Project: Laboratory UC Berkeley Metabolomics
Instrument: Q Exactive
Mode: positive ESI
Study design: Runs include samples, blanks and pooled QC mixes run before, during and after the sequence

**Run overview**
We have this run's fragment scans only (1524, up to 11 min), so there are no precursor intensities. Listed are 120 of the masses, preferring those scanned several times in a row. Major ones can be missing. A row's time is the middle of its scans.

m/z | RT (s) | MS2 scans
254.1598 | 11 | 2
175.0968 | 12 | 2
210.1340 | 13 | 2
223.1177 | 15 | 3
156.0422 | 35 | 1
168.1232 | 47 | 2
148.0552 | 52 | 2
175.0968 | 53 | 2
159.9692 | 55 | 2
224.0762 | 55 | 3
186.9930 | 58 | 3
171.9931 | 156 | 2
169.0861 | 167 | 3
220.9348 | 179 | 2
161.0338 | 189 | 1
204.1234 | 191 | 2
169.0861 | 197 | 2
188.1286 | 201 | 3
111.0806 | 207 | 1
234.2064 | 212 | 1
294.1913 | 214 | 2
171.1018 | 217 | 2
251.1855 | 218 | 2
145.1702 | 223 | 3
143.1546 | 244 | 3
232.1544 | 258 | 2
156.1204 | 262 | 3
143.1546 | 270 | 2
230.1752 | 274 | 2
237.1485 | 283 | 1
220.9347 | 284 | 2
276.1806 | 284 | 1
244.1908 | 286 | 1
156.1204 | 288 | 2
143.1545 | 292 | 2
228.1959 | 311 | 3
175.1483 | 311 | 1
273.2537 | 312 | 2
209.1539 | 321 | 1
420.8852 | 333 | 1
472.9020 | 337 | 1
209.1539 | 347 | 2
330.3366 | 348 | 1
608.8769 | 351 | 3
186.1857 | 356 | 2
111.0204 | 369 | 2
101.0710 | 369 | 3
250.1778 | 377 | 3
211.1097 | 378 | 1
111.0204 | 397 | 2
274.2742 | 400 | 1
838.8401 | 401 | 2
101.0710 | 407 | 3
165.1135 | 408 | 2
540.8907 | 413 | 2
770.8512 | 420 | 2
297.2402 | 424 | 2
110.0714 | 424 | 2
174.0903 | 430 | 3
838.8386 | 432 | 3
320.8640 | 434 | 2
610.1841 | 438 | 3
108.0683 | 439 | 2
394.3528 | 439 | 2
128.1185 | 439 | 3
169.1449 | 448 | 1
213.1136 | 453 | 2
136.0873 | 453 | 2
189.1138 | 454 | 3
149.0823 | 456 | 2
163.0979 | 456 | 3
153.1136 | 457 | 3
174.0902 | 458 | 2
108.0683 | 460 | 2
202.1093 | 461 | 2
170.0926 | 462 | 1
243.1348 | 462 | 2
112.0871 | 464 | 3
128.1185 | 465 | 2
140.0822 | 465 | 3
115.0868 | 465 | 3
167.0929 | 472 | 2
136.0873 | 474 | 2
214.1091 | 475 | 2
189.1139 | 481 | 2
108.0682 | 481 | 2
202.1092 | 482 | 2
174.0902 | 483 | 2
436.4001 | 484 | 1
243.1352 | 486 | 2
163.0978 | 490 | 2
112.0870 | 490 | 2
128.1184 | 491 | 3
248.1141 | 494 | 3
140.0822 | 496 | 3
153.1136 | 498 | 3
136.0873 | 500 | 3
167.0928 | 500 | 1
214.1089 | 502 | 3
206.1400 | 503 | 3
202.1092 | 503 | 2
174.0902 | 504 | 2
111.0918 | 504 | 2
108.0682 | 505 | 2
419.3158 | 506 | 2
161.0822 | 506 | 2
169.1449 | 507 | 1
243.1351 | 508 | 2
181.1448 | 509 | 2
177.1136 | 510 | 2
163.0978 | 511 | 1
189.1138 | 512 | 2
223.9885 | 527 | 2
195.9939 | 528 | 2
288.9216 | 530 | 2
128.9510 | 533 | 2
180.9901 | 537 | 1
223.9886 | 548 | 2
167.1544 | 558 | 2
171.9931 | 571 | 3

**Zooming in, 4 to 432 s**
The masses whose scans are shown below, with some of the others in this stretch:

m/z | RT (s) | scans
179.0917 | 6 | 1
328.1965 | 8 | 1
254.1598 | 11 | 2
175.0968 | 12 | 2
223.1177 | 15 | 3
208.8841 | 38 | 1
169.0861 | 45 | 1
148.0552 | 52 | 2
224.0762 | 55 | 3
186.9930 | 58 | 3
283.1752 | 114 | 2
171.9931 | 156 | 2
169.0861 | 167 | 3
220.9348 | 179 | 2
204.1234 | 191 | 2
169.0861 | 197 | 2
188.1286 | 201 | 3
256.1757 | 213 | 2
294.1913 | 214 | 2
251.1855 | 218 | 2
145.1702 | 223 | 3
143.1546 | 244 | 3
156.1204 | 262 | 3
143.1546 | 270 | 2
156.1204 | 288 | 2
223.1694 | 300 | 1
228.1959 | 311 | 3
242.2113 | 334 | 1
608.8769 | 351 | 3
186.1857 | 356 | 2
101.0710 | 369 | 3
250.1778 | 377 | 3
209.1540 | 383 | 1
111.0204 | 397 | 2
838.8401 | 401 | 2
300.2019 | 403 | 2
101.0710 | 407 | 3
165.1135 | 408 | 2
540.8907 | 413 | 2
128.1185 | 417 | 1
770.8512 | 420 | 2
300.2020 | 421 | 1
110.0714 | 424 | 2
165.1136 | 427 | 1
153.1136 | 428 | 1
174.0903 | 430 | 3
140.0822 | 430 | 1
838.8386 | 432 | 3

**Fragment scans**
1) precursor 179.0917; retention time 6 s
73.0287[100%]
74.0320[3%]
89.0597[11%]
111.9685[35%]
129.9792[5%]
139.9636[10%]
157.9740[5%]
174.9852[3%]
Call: Tentatively 2-[2-(2-hydroxyethoxy)ethoxy]ethyl formate, O=COCCOCCOCCO (C7H14O5, [M+H]+). Estimated probability 0.50.
Peaks:
- 89.0597: C4H9O2+ (loss of C3H6O3)
- 73.0287: C3H5O2+
Ranked candidates for C7H14O5 [M+H]+:
- 2-[2-(2-hydroxyethoxy)ethoxy]ethyl formate, O=COCCOCCOCCO 0.50
- other 0.50

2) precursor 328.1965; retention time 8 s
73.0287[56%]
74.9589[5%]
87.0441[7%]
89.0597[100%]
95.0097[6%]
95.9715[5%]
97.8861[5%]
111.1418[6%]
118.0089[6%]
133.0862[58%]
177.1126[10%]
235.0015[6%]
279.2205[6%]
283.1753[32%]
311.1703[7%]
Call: [M+NH4]+ of C13H26O8; a weak lead is O=COCCOCCOCCOCCOCCOCCO or something close to it. Estimated probability 0.52.
Peaks:
- 311.1703: C13H27O8+ (loss of NH3)
- 283.1753: C12H27O7+ (loss of CH3NO)
- 177.1126: C8H17O4+
- 133.0862: C6H13O3+
- 89.0597: C4H9O2+
- 87.0441: C4H7O2+
- 73.0287: C3H5O2+
Ranked candidates for C13H26O8 [M+NH4]+:
- O=COCCOCCOCCOCCOCCOCCO 0.43
- other 0.57

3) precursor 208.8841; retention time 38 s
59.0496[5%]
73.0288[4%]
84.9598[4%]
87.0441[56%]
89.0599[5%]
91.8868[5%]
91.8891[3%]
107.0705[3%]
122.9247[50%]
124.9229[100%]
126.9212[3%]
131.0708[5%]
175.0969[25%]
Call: No confident match or formula.

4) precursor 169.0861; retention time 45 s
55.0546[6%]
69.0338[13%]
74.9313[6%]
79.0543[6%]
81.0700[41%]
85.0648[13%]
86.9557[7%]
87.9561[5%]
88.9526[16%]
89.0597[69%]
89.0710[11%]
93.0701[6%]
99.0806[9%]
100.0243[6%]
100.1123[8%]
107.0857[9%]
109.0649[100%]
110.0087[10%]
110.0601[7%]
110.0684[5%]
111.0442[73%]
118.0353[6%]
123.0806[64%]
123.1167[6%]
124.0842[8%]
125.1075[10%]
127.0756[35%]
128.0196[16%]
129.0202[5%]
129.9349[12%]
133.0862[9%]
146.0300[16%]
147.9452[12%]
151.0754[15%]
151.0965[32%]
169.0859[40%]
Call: Ion C9H13O3+, likely [M+H]+ of C9H12O3; structure open. Estimated probability 0.80.
Peaks:
- 169.0859: C9H13O3+ (precursor)
- 151.0754: C9H11O2+ (loss of H2O)
- 127.0756: C7H11O2+ (loss of C2H2O)
- 123.0806: C8H11O+ (loss of CH2O2)
- 111.0442: C6H7O2+ (loss of C3H6O)
- 109.0649: C7H9O+ (loss of C2H4O2)
- 107.0857: C8H11+ (loss of CH2O3)
- 99.0806: C6H11O+ (loss of C3H2O2)
- 93.0701: C7H9+ (loss of C2H4O3)
- 89.0597: C4H9O2+ (loss of C5H4O)
- 85.0648: C5H9O+ (loss of C4H4O2)
- 81.0700: C6H9+ (loss of C3H4O3)
- 79.0543: C6H7+ (loss of C3H6O3)
- 69.0338: C4H5O+
- 55.0546: C4H7+

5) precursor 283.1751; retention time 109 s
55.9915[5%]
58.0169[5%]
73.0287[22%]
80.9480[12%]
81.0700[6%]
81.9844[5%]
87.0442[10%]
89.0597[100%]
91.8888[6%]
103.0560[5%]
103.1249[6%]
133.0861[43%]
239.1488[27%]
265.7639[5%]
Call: Likely Hexaethylene glycol, OCCOCCOCCOCCOCCOCCO (C12H26O7, [M+H]+). Estimated probability 0.85.
Peaks:
- 239.1488: C10H23O6+ (loss of C2H4O)
- 133.0861: C6H13O3+ from *CCOCCOCCO
- 89.0597: C4H9O2+ from *CCOCCO
- 87.0442: C4H7O2+
- 81.0700: C6H9+
- 73.0287: C3H5O2+
Ranked candidates for C12H26O7 [M+H]+:
- Hexaethylene glycol, OCCOCCOCCOCCOCCOCCO 0.85
- other 0.15

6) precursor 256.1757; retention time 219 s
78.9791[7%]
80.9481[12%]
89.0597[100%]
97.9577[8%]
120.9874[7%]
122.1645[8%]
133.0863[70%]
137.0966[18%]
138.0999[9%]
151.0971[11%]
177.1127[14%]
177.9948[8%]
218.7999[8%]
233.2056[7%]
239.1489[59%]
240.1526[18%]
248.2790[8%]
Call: Likely pentaethylene glycol, OCCOCCOCCOCCOCCO (C10H22O6, [M+NH4]+). Estimated probability 0.87.
Peaks:
- 239.1489: C10H23O6+ (loss of NH3)
- 177.1127: C8H17O4+ from *CCOCCOCCOCCO
- 151.0971: C6H15O4+ from *OCCOCCOCCO
- 137.0966: C9H13O+
- 133.0863: C6H13O3+ from *CCOCCOCCO
- 89.0597: C4H9O2+ from *CCOCCO
Ranked candidates for C10H22O6 [M+NH4]+:
- pentaethylene glycol, OCCOCCOCCOCCOCCO 0.87
- other 0.13

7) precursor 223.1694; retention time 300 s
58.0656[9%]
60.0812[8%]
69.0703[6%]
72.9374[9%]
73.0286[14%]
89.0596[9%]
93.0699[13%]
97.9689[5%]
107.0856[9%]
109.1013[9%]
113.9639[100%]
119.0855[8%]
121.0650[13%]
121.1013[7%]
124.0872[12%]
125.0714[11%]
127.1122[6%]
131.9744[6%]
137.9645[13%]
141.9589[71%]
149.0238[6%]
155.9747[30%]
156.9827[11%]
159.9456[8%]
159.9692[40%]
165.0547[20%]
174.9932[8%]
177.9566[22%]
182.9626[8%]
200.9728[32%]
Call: Ion formula probably C14H23O2+. Some main peaks are unassigned, so the spectrum may be mixed.

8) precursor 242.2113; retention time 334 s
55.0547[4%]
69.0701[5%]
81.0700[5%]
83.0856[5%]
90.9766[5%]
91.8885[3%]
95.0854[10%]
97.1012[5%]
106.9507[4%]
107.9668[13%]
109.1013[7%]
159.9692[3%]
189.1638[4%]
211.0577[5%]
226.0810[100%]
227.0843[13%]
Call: Fragments with one fitting formula: 109.1013 C8H13+, 97.1012 C7H13+, 95.0854 C7H11+, 81.0700 C6H9+.

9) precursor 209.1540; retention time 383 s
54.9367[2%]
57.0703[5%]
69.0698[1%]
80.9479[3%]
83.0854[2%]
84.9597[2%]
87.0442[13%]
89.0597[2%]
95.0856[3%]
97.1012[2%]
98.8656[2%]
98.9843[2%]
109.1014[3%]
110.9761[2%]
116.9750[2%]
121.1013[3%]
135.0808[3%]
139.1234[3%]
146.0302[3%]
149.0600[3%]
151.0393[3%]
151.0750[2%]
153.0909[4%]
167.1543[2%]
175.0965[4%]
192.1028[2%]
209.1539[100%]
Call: Composition C13H21O2+; not identified further. Estimated probability 0.94.
Peaks:
- 209.1539: C13H21O2+ (precursor)
- 153.0909: C9H13O2+ (loss of C4H8)
- 151.0750: C9H11O2+ (loss of C4H10)
- 135.0808: C9H11O+ (loss of C4H10O)
- 121.1013: C9H13+ (loss of C4H8O2)
- 109.1014: C8H13+
- 97.1012: C7H13+
- 95.0856: C7H11+
- 87.0442: C4H7O2+
- 83.0854: C6H11+
- 69.0698: C5H9+
- 57.0703: C4H9+

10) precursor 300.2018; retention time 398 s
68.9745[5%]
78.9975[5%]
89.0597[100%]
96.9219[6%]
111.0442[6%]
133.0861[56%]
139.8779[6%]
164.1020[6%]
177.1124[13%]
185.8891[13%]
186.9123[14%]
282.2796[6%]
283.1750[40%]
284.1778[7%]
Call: C12H26O7, seen as [M+NH4]+; assigned to Hexaethylene glycol, OCCOCCOCCOCCOCCOCCO. Estimated probability 0.94. Likely class: Organooxygen compounds.
Peaks:
- 283.1750: C12H27O7+ (loss of NH3)
- 133.0861: C6H13O3+ from *CCOCCOCCO
- 111.0442: C6H7O2+
- 89.0597: C4H9O2+ from *CCOCCO
Ranked candidates for C12H26O7 [M+NH4]+:
- Hexaethylene glycol, OCCOCCOCCOCCOCCOCCO 0.94
- other 0.06

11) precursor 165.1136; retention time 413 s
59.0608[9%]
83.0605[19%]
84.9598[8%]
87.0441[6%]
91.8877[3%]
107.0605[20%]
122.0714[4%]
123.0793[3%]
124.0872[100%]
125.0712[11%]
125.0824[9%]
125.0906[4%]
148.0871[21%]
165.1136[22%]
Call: Composition C8H13N4+; not identified further. Estimated probability 1.00.
Peaks:
- 165.1136: C8H13N4+ (precursor)
- 148.0871: C8H10N3+ (loss of NH3)
- 125.0824: C5H9N4+ (loss of C3H4)
- 124.0872: C6H10N3+ (loss of C2H3N)
- 107.0605: C6H7N2+ (loss of C2H6N2)
- 83.0605: C4H7N2+ (loss of C4H6N2)
- 59.0608: C2H7N2+

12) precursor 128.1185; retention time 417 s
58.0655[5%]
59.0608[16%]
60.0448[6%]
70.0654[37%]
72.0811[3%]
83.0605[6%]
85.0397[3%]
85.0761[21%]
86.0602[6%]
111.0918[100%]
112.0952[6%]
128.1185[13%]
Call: Composition C6H14N3+; not identified further. Estimated probability 1.00.
Peaks:
- 128.1185: C6H14N3+ (precursor)
- 111.0918: C6H11N2+ (loss of NH3)
- 85.0761: C4H9N2+ (loss of C2H5N)
- 83.0605: C4H7N2+ (loss of C2H7N)
- 70.0654: C4H8N+ (loss of C2H6N2)
- 59.0608: C2H7N2+ (loss of C4H7N)
- 58.0655: C3H8N+ (loss of C3H6N2)
Ranked candidates for C6H13N3 [M+H]+:
- 2-(2-methyl-4,5-dihydroimidazol-1-yl)ethanamine, CC1=NCCN1CCN 0.10
- other 0.90

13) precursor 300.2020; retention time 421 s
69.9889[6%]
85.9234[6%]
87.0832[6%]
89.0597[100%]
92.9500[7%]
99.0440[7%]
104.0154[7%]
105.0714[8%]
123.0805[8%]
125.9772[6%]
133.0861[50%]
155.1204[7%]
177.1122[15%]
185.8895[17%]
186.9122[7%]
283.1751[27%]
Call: C12H26O7, seen as [M+NH4]+; assigned to Hexaethylene glycol, OCCOCCOCCOCCOCCOCCO. Estimated probability 0.92. Likely class: Organooxygen compounds.
Peaks:
- 283.1751: C12H27O7+ (loss of NH3)
- 133.0861: C6H13O3+ from *CCOCCOCCO
- 123.0805: C8H11O+
- 99.0440: C5H7O2+
- 89.0597: C4H9O2+ from *CCOCCO
Ranked candidates for C12H26O7 [M+NH4]+:
- Hexaethylene glycol, OCCOCCOCCOCCOCCOCCO 0.92
- other 0.08

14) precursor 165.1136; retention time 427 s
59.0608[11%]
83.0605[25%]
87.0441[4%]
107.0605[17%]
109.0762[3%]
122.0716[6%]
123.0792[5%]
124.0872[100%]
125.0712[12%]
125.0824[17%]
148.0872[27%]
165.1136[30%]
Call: Composition C8H13N4+; not identified further. Estimated probability 1.00.
Peaks:
- 165.1136: C8H13N4+ (precursor)
- 148.0872: C8H10N3+ (loss of NH3)
- 125.0824: C5H9N4+ (loss of C3H4)
- 124.0872: C6H10N3+ (loss of C2H3N)
- 122.0716: C6H8N3+ (loss of C2H5N)
- 107.0605: C6H7N2+ (loss of C2H6N2)
- 83.0605: C4H7N2+ (loss of C4H6N2)
- 59.0608: C2H7N2+

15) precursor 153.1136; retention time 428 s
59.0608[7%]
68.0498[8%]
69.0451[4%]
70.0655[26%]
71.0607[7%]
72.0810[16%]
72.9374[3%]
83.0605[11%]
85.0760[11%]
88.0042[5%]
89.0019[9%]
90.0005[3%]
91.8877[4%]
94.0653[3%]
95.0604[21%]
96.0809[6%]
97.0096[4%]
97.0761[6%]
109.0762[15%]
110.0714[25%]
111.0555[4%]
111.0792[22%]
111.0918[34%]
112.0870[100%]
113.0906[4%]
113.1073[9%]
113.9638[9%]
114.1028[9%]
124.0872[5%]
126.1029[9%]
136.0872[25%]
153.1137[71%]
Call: Composition C7H13N4+; not identified further. Estimated probability 1.00.
Peaks:
- 153.1137: C7H13N4+ (precursor)
- 136.0872: C7H10N3+ (loss of NH3)
- 126.1029: C6H12N3+ (loss of HCN)
- 124.0872: C6H10N3+ (loss of CH3N)
- 114.1028: C5H12N3+ (loss of C2HN)
- 113.1073: C6H13N2+ (loss of CN2)
- 112.0870: C5H10N3+ (loss of C2H3N)
- 111.0918: C6H11N2+ (loss of CH2N2)
- 110.0714: C5H8N3+ (loss of C2H5N)
- 109.0762: C6H9N2+ (loss of CH4N2)
- 97.0761: C5H9N2+ (loss of C2H4N2)
- 96.0809: C6H10N+ (loss of CH3N3)
- 95.0604: C5H7N2+ (loss of C2H6N2)
- 85.0760: C4H9N2+ (loss of C3H4N2)
- 83.0605: C4H7N2+ (loss of C3H6N2)
- 72.0810: C4H10N+ (loss of C3H3N3)
- 71.0607: C3H7N2+ (loss of C4H6N2)
- 70.0655: C4H8N+ (loss of C3H5N3)
- 68.0498: C4H6N+ (loss of C3H7N3)
- 59.0608: C2H7N2+ (loss of C5H6N2)

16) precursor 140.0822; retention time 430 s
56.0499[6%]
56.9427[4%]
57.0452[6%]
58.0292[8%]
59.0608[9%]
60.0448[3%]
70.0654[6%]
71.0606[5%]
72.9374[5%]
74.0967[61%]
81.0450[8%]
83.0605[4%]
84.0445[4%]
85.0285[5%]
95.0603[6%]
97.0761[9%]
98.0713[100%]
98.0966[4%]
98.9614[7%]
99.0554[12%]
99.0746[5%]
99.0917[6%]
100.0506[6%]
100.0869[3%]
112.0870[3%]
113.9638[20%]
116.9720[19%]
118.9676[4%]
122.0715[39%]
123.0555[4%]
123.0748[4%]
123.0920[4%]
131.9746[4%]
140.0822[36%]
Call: Ion C6H10N3O+, likely [M+H]+ of C6H9N3O; structure open. Estimated probability 0.91.
Peaks:
- 140.0822: C6H10N3O+ (precursor)
- 122.0715: C6H8N3+ (loss of H2O)
- 100.0506: C3H6N3O+ (loss of C3H4)
- 99.0554: C4H7N2O+ (loss of C2H3N)
- 98.0713: C4H8N3+ (loss of C2H2O)
- 97.0761: C5H9N2+ (loss of HNCO)
- 95.0603: C5H7N2+ (loss of CH3NO)
- 81.0450: C4H5N2+ (loss of C2H5NO)
- 71.0606: C3H7N2+ (loss of C3H3NO)
- 70.0654: C4H8N+ (loss of C2H2N2O)
- 59.0608: C2H7N2+ (loss of C4H3NO)
- 58.0292: C2H4NO+ (loss of C4H6N2)
- 57.0452: C2H5N2+ (loss of C4H5NO)
- 56.0499: C3H6N+ (loss of C3H4N2O)

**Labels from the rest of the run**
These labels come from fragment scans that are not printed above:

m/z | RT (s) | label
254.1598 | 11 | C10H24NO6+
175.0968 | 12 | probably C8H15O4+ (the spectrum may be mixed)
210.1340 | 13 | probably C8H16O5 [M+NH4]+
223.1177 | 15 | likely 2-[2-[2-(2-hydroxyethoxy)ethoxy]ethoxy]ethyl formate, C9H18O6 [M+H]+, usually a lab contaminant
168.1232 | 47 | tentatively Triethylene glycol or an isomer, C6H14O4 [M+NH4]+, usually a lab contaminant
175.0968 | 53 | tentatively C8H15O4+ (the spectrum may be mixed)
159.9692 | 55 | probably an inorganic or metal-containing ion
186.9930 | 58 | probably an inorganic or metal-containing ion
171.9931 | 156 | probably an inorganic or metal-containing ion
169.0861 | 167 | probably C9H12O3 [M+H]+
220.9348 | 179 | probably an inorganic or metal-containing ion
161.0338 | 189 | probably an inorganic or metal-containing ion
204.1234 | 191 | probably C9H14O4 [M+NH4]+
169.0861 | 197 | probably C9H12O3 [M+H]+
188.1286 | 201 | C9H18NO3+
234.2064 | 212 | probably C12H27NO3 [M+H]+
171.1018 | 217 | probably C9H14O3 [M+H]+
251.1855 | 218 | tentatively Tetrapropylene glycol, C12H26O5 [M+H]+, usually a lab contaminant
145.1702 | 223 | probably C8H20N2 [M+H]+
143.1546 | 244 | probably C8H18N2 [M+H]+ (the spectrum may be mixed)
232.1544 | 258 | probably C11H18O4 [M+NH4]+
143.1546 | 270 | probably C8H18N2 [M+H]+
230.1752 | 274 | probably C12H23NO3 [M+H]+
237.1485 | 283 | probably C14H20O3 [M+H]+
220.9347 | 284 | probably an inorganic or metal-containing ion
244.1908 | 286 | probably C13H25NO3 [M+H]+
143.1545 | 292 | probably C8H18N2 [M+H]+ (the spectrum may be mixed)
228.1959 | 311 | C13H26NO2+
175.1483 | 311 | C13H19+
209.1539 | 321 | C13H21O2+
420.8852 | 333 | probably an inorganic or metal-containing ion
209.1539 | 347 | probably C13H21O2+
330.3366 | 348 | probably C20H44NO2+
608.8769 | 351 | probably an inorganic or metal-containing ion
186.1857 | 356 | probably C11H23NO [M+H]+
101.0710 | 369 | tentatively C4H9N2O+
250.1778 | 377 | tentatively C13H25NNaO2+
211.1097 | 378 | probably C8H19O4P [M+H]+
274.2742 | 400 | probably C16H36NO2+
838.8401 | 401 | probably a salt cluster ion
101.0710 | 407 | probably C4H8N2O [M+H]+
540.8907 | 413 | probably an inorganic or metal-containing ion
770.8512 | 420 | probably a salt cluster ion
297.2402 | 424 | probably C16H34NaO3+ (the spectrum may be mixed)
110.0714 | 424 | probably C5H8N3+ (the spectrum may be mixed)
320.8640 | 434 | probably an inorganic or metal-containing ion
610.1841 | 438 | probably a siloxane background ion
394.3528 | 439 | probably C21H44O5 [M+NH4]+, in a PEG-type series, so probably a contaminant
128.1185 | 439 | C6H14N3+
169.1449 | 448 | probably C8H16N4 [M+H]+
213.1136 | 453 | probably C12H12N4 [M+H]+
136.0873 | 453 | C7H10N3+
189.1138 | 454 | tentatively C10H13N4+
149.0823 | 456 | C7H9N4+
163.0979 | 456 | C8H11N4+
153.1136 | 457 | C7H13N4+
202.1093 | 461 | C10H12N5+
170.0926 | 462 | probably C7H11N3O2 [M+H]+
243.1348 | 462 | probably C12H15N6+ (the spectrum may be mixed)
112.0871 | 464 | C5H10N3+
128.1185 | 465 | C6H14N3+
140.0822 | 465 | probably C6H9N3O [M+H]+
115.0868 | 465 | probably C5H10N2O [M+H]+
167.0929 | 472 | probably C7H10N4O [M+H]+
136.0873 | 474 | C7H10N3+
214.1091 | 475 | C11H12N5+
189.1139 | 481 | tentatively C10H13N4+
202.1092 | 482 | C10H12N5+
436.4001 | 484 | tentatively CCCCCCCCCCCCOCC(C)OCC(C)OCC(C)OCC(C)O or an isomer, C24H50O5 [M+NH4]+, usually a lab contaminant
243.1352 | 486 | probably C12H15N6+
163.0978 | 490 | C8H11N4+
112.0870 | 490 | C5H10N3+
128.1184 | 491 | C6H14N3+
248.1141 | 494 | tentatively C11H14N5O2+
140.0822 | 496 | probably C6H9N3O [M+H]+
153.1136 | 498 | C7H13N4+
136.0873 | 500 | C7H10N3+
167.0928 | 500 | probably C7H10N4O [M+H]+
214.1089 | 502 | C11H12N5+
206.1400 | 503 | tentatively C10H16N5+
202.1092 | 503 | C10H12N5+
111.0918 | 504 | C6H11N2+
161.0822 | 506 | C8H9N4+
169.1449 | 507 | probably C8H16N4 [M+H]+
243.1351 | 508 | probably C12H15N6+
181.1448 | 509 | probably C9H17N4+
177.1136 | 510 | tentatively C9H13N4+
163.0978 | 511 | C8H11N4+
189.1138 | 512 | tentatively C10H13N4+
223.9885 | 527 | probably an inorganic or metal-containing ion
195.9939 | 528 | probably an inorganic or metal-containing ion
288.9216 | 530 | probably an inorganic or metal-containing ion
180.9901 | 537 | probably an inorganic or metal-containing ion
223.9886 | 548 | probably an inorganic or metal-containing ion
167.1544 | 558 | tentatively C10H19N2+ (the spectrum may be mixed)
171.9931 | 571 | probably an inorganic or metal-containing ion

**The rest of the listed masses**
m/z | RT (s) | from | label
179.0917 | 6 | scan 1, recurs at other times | tentatively 2-[2-(2-hydroxyethoxy)ethoxy]ethyl formate, C7H14O5 [M+H]+, usually a lab contaminant (perhaps background, or a peak's tail)
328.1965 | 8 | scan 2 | tentatively O=COCCOCCOCCOCCOCCOCCO or an isomer, C13H26O8 [M+NH4]+, usually a lab contaminant
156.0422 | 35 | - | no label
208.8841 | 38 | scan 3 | no label
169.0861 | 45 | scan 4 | probably C9H12O3 [M+H]+
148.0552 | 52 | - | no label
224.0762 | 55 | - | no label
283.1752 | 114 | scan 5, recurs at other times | likely Hexaethylene glycol, C12H26O7 [M+H]+, usually a lab contaminant (perhaps background, or a peak's tail)
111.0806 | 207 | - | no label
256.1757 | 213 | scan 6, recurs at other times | likely pentaethylene glycol, C10H22O6 [M+NH4]+, usually a lab contaminant (perhaps background, or a peak's tail)
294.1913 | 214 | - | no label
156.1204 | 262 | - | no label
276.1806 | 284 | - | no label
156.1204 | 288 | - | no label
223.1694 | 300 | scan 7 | tentatively C14H23O2+ (the spectrum may be mixed)
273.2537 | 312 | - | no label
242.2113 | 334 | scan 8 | no label
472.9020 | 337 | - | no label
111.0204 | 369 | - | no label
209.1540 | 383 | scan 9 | C13H21O2+
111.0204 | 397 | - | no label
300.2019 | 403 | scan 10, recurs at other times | Hexaethylene glycol, C12H26O7 [M+NH4]+, usually a lab contaminant (perhaps background, or a peak's tail)
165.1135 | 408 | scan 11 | C8H13N4+
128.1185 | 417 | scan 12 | C6H14N3+
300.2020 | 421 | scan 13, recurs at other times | Hexaethylene glycol, C12H26O7 [M+NH4]+, usually a lab contaminant (perhaps background, or a peak's tail)
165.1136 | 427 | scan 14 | C8H13N4+
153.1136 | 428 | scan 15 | C7H13N4+
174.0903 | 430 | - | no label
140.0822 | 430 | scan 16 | probably C6H9N3O [M+H]+
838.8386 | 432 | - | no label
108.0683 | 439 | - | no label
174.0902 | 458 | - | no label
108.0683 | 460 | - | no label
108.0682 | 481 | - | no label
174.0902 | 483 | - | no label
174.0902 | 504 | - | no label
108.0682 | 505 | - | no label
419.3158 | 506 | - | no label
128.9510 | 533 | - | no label